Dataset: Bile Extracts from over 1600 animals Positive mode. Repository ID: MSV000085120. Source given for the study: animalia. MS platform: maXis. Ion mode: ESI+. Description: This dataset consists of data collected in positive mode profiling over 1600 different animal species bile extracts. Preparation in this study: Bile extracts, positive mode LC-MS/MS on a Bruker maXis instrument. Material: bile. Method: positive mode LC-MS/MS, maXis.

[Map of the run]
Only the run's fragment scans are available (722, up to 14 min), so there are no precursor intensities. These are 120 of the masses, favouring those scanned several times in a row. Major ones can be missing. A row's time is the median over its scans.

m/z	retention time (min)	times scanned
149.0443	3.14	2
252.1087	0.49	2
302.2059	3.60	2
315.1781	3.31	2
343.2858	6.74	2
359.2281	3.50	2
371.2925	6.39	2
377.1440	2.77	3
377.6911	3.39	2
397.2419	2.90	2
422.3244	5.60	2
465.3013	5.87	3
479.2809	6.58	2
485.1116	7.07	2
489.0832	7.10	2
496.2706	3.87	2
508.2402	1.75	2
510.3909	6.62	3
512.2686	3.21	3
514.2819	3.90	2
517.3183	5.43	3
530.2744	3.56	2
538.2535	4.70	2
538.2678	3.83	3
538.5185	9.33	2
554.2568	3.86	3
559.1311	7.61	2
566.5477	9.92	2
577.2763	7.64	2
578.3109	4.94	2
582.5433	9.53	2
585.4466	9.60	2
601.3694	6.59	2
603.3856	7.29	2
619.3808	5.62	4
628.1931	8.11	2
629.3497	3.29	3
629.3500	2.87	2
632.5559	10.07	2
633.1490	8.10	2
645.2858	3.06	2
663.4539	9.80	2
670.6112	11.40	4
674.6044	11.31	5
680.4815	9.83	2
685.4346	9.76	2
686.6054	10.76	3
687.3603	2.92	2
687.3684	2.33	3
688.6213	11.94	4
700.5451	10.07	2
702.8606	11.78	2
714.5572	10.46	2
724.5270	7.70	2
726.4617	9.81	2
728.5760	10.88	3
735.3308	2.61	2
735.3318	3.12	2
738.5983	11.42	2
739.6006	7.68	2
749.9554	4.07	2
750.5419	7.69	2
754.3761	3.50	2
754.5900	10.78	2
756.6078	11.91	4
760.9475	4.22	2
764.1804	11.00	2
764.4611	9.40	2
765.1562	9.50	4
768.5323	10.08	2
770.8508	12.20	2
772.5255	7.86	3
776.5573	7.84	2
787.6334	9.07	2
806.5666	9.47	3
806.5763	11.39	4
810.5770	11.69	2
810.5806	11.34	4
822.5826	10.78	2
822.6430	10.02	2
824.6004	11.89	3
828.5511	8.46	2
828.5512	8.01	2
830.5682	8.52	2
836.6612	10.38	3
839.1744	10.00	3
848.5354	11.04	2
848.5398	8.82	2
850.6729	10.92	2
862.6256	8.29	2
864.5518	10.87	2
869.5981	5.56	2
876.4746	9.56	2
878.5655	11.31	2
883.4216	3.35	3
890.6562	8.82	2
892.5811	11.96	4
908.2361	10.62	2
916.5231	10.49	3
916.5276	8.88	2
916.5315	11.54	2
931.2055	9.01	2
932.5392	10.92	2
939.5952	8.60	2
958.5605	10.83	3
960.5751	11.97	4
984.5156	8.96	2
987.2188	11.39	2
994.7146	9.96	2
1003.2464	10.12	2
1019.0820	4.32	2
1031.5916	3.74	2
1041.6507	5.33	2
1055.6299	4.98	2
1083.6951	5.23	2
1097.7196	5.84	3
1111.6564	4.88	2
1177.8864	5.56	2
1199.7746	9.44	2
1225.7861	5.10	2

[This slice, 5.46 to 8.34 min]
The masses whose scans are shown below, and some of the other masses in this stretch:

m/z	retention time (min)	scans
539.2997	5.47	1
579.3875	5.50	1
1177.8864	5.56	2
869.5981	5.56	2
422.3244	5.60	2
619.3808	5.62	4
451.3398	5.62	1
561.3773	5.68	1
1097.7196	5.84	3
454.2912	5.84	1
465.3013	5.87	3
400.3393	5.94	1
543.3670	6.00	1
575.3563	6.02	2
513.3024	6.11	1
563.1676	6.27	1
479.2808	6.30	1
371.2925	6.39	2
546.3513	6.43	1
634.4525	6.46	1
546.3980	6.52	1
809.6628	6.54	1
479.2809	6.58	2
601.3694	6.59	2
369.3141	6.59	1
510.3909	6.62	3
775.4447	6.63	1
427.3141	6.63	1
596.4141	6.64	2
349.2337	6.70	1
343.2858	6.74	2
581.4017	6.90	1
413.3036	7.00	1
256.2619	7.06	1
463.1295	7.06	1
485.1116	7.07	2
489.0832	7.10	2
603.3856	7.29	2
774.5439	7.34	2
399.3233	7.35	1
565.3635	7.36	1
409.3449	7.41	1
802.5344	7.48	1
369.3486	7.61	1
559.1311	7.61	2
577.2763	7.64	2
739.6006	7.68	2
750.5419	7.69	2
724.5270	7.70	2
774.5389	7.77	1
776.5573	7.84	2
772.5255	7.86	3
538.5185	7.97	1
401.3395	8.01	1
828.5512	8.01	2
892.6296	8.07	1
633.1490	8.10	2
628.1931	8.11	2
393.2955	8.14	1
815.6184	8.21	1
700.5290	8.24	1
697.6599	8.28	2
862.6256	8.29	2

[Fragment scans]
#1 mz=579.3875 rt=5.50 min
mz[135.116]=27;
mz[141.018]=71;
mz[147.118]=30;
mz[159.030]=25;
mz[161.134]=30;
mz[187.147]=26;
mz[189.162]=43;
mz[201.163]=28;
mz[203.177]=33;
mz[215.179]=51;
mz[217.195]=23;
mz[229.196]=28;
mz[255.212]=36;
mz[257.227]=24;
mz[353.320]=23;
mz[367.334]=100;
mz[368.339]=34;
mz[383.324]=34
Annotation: Composition C33H55O8+; not identified further. Confidence 0.91. Likely class: Steroids and steroid derivatives.
Assigned peaks:
m/z 135.116 C10H15+
m/z 141.018 C6H5O4+
m/z 159.030 C6H7O5+
m/z 187.147 C14H19+
m/z 189.162 C14H21+
m/z 201.163 C15H21+
m/z 203.177 C15H23+
m/z 215.179 C16H23+
m/z 217.195 C16H25+
m/z 229.196 C17H25+
m/z 255.212 C19H27+
m/z 257.227 C19H29+
m/z 353.320 C26H41+
m/z 367.334 C27H43+

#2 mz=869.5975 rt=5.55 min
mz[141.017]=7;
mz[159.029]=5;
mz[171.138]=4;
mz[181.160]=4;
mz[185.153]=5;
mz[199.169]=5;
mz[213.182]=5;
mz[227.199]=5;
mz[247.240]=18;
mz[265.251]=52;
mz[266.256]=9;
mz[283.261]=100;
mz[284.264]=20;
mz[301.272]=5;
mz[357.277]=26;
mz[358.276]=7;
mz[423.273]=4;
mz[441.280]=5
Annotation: Best ion formula, uncertain: C50H84NaO10+. What was isolated is the M+2 isotope of that ion. Confidence 0.72.

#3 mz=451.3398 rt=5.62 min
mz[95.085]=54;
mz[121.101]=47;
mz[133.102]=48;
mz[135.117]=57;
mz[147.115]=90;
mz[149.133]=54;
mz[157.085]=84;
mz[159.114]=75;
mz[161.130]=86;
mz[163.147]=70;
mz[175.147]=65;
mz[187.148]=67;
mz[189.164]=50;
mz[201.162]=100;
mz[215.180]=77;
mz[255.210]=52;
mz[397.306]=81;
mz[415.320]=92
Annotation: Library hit: CC(CCC(O)C(C)C(=O)O)C1CCC2C3C(O)CC4CC(O)CCC4(C)C3CCC12C; C27H46O5; [M+H]+.
Assigned peaks:
m/z 95.085 C7H11+
m/z 121.101 C9H13+
m/z 135.117 C10H15+
m/z 147.115 C11H15+
m/z 149.133 C11H17+
m/z 157.085 C8H13O3+
m/z 163.147 C12H19+
m/z 175.147 C13H19+
m/z 187.148 C14H19+
m/z 189.164 C14H21+
m/z 201.162 C15H21+
m/z 215.180 C16H23+
m/z 397.306 C27H41O2+ (loss of 3 H2O)
m/z 415.320 C27H43O3+ (loss of 2 H2O)

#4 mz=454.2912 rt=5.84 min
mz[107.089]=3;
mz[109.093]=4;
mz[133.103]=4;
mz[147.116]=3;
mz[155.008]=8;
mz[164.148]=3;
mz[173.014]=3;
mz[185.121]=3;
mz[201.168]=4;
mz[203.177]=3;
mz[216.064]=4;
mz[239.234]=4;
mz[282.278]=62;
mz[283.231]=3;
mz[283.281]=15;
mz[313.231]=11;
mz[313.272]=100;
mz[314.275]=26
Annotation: Fragments are those of a lysophosphatidylethanolamine. Mass fits LPE 16:0, C21H44NO7P, as [M+H]+.
Assigned peaks:
m/z 282.278 C18H36NO+
m/z 313.272 C19H37O3+

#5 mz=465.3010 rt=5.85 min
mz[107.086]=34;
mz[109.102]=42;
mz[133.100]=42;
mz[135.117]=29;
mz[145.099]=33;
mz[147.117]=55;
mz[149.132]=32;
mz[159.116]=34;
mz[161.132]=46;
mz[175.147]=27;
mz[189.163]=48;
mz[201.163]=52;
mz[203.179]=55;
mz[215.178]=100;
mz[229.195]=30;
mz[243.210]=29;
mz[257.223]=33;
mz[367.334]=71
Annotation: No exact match. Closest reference: 26-Hydroxycholesterol, CC(CO)CCCC(C)C1CCC2C3CC=C4CC(O)CCC4(C)C3CCC12C ([M+H-H2O]+ 385.3465), shifted by +79.9568 (+O3S). 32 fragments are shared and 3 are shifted. Ion formula C27H45O4S+. Likely change: sulfate added. The link is tentative.
Assigned peaks:
m/z 107.086 C8H11+
m/z 109.102 C8H13+
m/z 133.100 C10H13+
m/z 135.117 C10H15+
m/z 147.117 C11H15+
m/z 149.132 C11H17+
m/z 159.116 C12H15+
m/z 161.132 C12H17+
m/z 175.147 C13H19+
m/z 189.163 C14H21+
m/z 201.163 C15H21+
m/z 203.179 C15H23+
m/z 215.178 C16H23+
m/z 229.195 C17H25+
m/z 243.210 C18H27+
m/z 257.223 C19H29+

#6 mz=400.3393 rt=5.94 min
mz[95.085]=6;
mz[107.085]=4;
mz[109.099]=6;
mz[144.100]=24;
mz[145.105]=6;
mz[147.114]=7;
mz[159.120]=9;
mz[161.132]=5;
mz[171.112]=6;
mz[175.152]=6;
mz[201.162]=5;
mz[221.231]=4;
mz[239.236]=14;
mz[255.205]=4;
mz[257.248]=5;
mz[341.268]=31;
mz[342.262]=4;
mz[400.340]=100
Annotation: Composition C23H46NO4+; not identified further. Confidence 0.98.
Assigned peaks:
m/z 95.085 C7H11+
m/z 107.085 C8H11+
m/z 144.100 C7H14NO2+
m/z 161.132 C12H17+
m/z 201.162 C15H21+
m/z 239.236 C16H31O+
m/z 257.248 C16H33O2+
m/z 341.268 C20H37O4+ (loss of C3H9N)
m/z 342.262 C19H36NO4+ (loss of C4H10)
m/z 400.340 precursor

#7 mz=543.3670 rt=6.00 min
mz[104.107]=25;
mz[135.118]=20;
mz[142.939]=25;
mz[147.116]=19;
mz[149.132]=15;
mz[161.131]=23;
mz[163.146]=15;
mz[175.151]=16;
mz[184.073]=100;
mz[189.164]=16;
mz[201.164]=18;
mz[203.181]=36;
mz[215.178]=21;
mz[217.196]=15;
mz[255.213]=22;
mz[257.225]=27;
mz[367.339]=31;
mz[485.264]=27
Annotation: Precursor loses C6H8O6 to 367.339. By mass alone: 149.132 C11H17+, 147.116 C11H15+, 104.107 C5H14NO+. Possible markers: 104.107 (choline).

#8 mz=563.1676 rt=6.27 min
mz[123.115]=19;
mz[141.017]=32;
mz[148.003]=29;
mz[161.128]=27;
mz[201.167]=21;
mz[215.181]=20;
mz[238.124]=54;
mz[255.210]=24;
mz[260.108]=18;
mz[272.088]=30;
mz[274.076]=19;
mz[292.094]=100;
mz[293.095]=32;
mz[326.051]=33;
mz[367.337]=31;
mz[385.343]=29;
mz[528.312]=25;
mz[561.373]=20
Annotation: Not annotated.

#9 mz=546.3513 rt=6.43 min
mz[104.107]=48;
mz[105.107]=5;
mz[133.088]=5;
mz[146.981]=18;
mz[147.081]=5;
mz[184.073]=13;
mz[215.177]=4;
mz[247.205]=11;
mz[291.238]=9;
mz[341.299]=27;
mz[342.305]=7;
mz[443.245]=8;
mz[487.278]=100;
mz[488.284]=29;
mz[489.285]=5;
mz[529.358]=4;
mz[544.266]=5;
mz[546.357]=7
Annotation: [M+Na]+ of C26H54NO7P. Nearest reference: LPC 18:0; the fit is partial. The spectrum gives chain length, not branching or attachment site.
Assigned peaks:
m/z 104.107 C5H14NO+
m/z 146.981 C2H5NaO4P+
m/z 487.278 C23H45NaO7P+ (loss of C3H9N)
m/z 546.357 precursor

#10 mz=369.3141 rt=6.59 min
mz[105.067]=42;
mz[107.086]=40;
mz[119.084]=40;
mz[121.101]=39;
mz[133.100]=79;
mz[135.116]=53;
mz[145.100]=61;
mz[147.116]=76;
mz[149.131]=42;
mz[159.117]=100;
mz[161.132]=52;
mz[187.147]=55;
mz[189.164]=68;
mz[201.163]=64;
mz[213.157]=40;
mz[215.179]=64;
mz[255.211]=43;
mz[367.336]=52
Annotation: Composition C26H41O+; not identified further. Confidence 0.93.
Assigned peaks:
m/z 107.086 C8H11+
m/z 121.101 C9H13+
m/z 133.100 C10H13+
m/z 135.116 C10H15+
m/z 145.100 C11H13+
m/z 147.116 C11H15+
m/z 149.131 C11H17+
m/z 159.117 C12H15+
m/z 161.132 C12H17+
m/z 187.147 C14H19+
m/z 189.164 C14H21+
m/z 201.163 C15H21+
m/z 215.179 C16H23+
m/z 255.211 C19H27+

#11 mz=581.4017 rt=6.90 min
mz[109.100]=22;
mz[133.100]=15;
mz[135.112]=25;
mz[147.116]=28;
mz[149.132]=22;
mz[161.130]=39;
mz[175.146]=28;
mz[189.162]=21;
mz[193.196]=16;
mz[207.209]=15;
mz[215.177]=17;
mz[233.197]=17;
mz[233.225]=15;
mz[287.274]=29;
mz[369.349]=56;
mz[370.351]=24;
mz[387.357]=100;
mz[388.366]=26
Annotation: Best ion formula, uncertain: C33H57O8+. Confidence 0.80.
Assigned peaks:
m/z 109.100 C8H13+
m/z 133.100 C10H13+
m/z 147.116 C11H15+
m/z 149.132 C11H17+
m/z 189.162 C14H21+
m/z 193.196 C14H25+
m/z 207.209 C15H27+
m/z 215.177 C16H23+
m/z 233.225 C17H29+
m/z 287.274 C21H35+
m/z 369.349 C27H45+

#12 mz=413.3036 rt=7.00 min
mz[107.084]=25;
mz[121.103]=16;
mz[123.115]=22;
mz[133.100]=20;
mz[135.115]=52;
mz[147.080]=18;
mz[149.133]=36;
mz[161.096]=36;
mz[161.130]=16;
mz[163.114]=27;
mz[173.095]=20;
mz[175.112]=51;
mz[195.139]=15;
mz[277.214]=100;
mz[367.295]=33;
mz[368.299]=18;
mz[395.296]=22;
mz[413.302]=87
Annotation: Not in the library, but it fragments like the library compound (CC(CCC(=O)O)C1CCC2C3=CC=C4CC(=O)CCC4(C)C3CCC21C) offset by +42.0470 = +C3H6. 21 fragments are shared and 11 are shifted. So [M+H]+ of C27H40O3. The formula is firmer than the structure.
Assigned peaks:
m/z 107.084 C8H11+
m/z 133.100 C10H13+
m/z 135.115 C10H15+
m/z 147.080 C10H11O+
m/z 149.133 C11H17+
m/z 161.096 C11H13O+
m/z 173.095 C12H13O+
m/z 175.112 C12H15O+
m/z 195.139 C12H19O2+
m/z 277.214 C18H29O2+
m/z 395.296 C27H39O2+ (loss of H2O)
m/z 413.302 precursor

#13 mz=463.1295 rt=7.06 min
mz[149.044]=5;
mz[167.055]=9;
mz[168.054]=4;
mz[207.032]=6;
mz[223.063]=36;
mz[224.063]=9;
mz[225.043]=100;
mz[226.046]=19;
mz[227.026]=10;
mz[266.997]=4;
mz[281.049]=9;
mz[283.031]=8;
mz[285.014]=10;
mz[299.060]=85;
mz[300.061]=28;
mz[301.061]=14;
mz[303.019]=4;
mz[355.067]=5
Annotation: Likely siloxane background ion. Confidence 0.92.

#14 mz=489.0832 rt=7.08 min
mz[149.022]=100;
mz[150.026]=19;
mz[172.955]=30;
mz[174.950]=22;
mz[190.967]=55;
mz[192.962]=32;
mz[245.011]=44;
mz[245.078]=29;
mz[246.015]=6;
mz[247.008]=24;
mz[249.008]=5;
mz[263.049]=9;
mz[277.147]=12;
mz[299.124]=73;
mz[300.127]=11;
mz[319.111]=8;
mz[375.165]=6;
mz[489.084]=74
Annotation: Ion C23H24Cl2NaO6+, likely [M+Na]+ of C23H24Cl2O6; structure open. Confidence 0.97.
Assigned peaks:
m/z 149.022 C8H5O3+
m/z 172.955 C7H3Cl2O+
m/z 247.008 C14H9Cl2+
m/z 299.124 C16H20NaO4+
m/z 489.084 precursor

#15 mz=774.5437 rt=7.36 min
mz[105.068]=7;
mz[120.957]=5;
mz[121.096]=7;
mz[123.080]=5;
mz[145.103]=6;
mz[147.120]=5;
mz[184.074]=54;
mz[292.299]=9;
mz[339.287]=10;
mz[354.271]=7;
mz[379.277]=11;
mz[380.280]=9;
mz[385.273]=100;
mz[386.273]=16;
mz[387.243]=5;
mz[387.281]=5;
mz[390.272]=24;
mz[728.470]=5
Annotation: Composition C45H77NO7P+; not identified further. Confidence 0.95. Likely class: Glycerophospholipids.
Assigned peaks:
m/z 105.068 C8H9+
m/z 123.080 C8H11O+
m/z 292.299 C20H38N+
m/z 339.287 C21H39O3+
m/z 380.280 C22H38NO4+
m/z 390.272 C20H41NO4P+

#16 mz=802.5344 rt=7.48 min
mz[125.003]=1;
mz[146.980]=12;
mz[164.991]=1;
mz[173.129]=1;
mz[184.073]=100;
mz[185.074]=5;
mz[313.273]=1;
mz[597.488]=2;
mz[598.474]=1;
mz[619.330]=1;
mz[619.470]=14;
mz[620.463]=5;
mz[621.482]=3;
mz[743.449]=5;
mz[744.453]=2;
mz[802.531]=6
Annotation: Composition C44H78NNaO8P+; not identified further. Confidence 0.94. Likely class: Glycerophospholipids.

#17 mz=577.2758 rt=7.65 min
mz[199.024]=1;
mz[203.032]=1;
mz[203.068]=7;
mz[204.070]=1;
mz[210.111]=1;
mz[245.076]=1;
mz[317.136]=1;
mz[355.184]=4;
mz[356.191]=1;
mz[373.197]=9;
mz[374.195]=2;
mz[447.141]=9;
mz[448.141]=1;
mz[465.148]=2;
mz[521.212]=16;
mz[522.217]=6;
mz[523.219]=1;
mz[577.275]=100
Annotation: Ion C32H42NaO8+, likely [M+Na]+ of C32H42O8; structure open. Confidence 0.93.
Assigned peaks:
m/z 199.024 C8H7O6+
m/z 245.076 C12H14NaO4+
m/z 355.184 C20H28NaO4+
m/z 447.141 C24H24NaO7+
m/z 465.148 C24H26NaO8+
m/z 521.212 C28H34NaO8+ (loss of C4H8)
m/z 577.275 precursor

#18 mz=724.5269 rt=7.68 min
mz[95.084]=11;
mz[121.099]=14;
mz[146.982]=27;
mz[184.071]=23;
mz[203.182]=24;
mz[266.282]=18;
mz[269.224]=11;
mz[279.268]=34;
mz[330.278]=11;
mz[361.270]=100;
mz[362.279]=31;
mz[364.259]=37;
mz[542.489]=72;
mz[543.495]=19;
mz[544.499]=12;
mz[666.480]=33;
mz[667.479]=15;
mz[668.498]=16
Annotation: Composition C41H75NO7P+; not identified further. Confidence 0.98. Likely class: Glycerophospholipids.
Assigned peaks:
m/z 266.282 C18H36N+
m/z 269.224 C20H29+
m/z 279.268 C19H35O+
m/z 330.278 C22H36NO+
m/z 361.270 C23H37O3+
m/z 362.279 C19H41NO3P+
m/z 364.259 C18H39NO4P+
m/z 542.489 C36H64NO2+
m/z 666.480 C38H69NO6P+ (loss of C3H6O)
m/z 668.498 C38H71NO6P+ (loss of C3H4O)

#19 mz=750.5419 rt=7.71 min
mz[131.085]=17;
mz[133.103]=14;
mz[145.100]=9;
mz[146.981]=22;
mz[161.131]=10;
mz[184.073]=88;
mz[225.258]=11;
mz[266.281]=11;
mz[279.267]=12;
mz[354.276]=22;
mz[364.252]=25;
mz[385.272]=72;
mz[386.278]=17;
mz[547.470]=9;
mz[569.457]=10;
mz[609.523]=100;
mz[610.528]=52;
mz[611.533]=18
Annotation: Composition C43H77NO7P+; not identified further. Confidence 0.99. Likely class: Glycerophospholipids.
Assigned peaks:
m/z 131.085 C10H11+
m/z 145.100 C11H13+
m/z 161.131 C12H17+
m/z 225.258 C16H33+
m/z 279.267 C19H35O+
m/z 547.470 C35H63O4+
m/z 609.523 C41H69O3+
m/z 610.528 C37H73NO3P+

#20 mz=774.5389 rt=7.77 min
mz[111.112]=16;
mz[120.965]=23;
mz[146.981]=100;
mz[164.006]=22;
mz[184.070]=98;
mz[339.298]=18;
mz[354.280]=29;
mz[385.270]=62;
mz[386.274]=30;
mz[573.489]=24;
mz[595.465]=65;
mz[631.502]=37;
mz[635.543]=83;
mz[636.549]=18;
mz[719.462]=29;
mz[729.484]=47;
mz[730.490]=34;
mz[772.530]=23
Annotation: Composition C43H78NNaO7P+; not identified further. Confidence 0.93. Likely class: Glycerophospholipids. Another ion of the same compound would help confirm this.
Assigned peaks:
m/z 146.981 C2H5NaO4P+
m/z 354.280 C24H36NO+
m/z 573.489 C37H65O4+
m/z 729.484 C41H71NaO7P+ (loss of C2H7N)

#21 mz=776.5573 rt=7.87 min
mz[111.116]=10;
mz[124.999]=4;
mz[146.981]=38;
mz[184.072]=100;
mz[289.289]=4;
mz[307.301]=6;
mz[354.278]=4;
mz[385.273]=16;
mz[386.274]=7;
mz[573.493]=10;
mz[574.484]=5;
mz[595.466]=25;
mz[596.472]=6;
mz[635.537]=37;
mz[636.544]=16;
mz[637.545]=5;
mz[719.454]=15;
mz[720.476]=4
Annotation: Composition C45H79NO7P+; not identified further. Confidence 0.93. Likely class: Glycerophospholipids.
Assigned peaks:
m/z 111.116 C8H15+
m/z 184.072 C5H15NO4P+
m/z 307.301 C21H39O+
m/z 574.484 C36H64NO4+
m/z 635.537 C43H71O3+
m/z 636.544 C39H75NO3P+

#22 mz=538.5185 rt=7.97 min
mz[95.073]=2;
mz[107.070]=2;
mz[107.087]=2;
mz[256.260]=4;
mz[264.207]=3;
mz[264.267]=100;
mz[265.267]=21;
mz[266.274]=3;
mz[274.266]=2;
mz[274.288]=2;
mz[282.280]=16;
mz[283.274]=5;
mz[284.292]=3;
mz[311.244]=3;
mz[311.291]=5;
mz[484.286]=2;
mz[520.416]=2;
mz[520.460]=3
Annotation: The fragments point to ceramide: Cer 18:1;O2/16:0, C34H67NO3, [M+H]+. Double-bond positions are not determined.
Assigned peaks:
m/z 264.267 C18H34N+
m/z 282.280 C18H36NO+
m/z 311.291 C20H39O2+

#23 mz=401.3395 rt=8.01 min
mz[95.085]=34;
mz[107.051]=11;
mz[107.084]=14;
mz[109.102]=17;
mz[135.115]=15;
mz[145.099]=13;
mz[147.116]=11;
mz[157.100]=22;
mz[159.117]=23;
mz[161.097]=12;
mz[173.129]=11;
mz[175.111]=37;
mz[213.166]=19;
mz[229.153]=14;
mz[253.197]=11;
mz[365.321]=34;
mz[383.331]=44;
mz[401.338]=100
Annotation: Composition C27H45O2+; not identified further. Confidence 1.00. Likely class: Steroids and steroid derivatives.
Assigned peaks:
m/z 95.085 C7H11+
m/z 109.102 C8H13+
m/z 147.116 C11H15+
m/z 157.100 C12H13+
m/z 159.117 C12H15+
m/z 161.097 C11H13O+
m/z 175.111 C12H15O+
m/z 365.321 C27H41+ (loss of 2 H2O)
m/z 383.331 C27H43O+ (loss of H2O)
m/z 401.338 precursor

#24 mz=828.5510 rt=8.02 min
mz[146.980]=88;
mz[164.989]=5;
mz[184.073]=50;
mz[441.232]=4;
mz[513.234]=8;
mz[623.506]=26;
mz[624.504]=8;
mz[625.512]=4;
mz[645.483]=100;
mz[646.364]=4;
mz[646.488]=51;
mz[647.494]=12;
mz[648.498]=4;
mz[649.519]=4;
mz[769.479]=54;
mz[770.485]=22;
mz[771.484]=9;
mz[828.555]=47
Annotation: Composition C46H80NNaO8P+; not identified further. Confidence 0.98. Likely class: Glycerophospholipids.
Assigned peaks:
m/z 146.980 C2H5NaO4P+
m/z 513.234 C27H39NaO6P+
m/z 769.479 C43H71NaO8P+ (loss of C3H9N)
m/z 771.484 C43H73NaO8P+ (loss of C3H7N)
m/z 828.555 precursor

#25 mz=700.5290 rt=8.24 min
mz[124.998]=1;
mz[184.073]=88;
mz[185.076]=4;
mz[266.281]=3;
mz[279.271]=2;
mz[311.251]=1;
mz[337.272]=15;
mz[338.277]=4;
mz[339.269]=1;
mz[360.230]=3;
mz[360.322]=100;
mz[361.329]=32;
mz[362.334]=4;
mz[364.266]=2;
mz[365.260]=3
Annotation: Composition C39H75NO7P+; not identified further. Confidence 0.97.
Assigned peaks:
m/z 337.272 C21H37O3+
m/z 361.329 C21H45O4+

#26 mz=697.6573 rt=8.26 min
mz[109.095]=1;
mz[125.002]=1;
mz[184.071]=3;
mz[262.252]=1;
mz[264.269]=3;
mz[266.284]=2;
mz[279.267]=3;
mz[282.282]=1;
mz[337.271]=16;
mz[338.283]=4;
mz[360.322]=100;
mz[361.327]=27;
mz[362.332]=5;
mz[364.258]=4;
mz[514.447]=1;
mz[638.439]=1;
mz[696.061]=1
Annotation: Composition C44H86N2NaO2+; not identified further. Another ion of the same compound would help confirm this. Confidence 0.91.

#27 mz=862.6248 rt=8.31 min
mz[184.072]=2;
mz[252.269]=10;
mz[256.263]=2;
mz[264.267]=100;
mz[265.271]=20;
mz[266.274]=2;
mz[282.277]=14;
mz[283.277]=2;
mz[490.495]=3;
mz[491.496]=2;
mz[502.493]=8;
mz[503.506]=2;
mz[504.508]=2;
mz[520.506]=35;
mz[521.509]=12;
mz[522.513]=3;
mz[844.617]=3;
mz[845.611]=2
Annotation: C46H87NO13, seen as [M+H]+: Hex2Cer 18:1;O2/16:0.
Assigned peaks:
m/z 252.269 C17H34N+
m/z 256.263 C16H34NO+
m/z 264.267 C18H34N+
m/z 282.277 C18H36NO+
m/z 490.495 C33H64NO+
m/z 520.506 C34H66NO2+
m/z 844.617 C46H86NO12+ (loss of H2O)

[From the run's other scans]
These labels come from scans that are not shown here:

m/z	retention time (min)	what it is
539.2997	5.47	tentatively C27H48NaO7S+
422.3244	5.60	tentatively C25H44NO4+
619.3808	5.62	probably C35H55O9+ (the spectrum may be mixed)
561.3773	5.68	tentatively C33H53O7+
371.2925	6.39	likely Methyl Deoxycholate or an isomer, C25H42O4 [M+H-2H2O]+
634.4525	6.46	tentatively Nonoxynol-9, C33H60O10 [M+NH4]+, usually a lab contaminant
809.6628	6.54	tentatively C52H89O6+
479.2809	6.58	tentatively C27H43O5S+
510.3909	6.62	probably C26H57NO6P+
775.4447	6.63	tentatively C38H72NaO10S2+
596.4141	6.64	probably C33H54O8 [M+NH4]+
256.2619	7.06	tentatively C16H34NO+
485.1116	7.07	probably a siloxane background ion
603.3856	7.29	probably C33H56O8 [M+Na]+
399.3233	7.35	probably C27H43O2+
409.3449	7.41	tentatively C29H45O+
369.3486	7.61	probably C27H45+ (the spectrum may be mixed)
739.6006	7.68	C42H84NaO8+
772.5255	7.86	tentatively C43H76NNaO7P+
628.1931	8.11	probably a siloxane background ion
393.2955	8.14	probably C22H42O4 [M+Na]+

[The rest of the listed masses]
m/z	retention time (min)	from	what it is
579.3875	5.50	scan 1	C33H55O8+
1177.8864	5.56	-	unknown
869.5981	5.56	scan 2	perhaps an isotope peak of C50H84NaO10+
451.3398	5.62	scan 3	putatively CC(CCC(O)C(C)C(=O)O)C1CCC2C3C(O)CC4CC(O)CCC4(C)C3CCC12C, C27H46O5 [M+H]+
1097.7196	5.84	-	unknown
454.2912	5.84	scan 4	LPE 16:0, C21H44NO7P [M+H]+
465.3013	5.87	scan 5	C27H45O4S+
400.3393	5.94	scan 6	C23H46NO4+
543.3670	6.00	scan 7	unknown
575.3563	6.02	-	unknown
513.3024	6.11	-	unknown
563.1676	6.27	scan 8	unknown
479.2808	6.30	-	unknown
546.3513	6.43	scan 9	tentatively LPC 18:0 or an isomer, C26H54NO7P [M+Na]+
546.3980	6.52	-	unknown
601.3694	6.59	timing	probably [M+Na]+ of the molecule that gives 596.4141 (C33H54O8)
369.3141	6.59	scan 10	C26H41O+
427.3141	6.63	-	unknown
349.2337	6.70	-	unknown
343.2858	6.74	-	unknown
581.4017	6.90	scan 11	tentatively C33H57O8+
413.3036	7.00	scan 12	probably C27H40O3 [M+H]+
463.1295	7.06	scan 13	probably a siloxane background ion
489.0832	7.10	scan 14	probably C23H24Cl2O6 [M+Na]+
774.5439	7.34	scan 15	C45H77NO7P+
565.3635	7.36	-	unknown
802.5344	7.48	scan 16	C44H78NNaO8P+
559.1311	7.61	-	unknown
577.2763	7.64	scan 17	probably C32H42O8 [M+Na]+
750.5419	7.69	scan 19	C43H77NO7P+
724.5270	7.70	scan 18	C41H75NO7P+
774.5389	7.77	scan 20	probably C43H78NNaO7P+
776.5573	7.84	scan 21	C45H79NO7P+
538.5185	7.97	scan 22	Cer 18:1;O2/16:0, C34H67NO3 [M+H]+
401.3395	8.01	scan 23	C27H45O2+
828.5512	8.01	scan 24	C46H80NNaO8P+
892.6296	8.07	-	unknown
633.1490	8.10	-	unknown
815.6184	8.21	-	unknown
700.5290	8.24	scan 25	C39H75NO7P+
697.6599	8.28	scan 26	probably C44H86N2NaO2+
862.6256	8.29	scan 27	putatively Hex2Cer 18:1;O2/16:0, C46H87NO13 [M+H]+

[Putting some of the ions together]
- At 6.64 min, 2 masses probably come from one molecule, C33H54O8: 596.4141 [M+NH4]+ and 601.3694 [M+Na]+.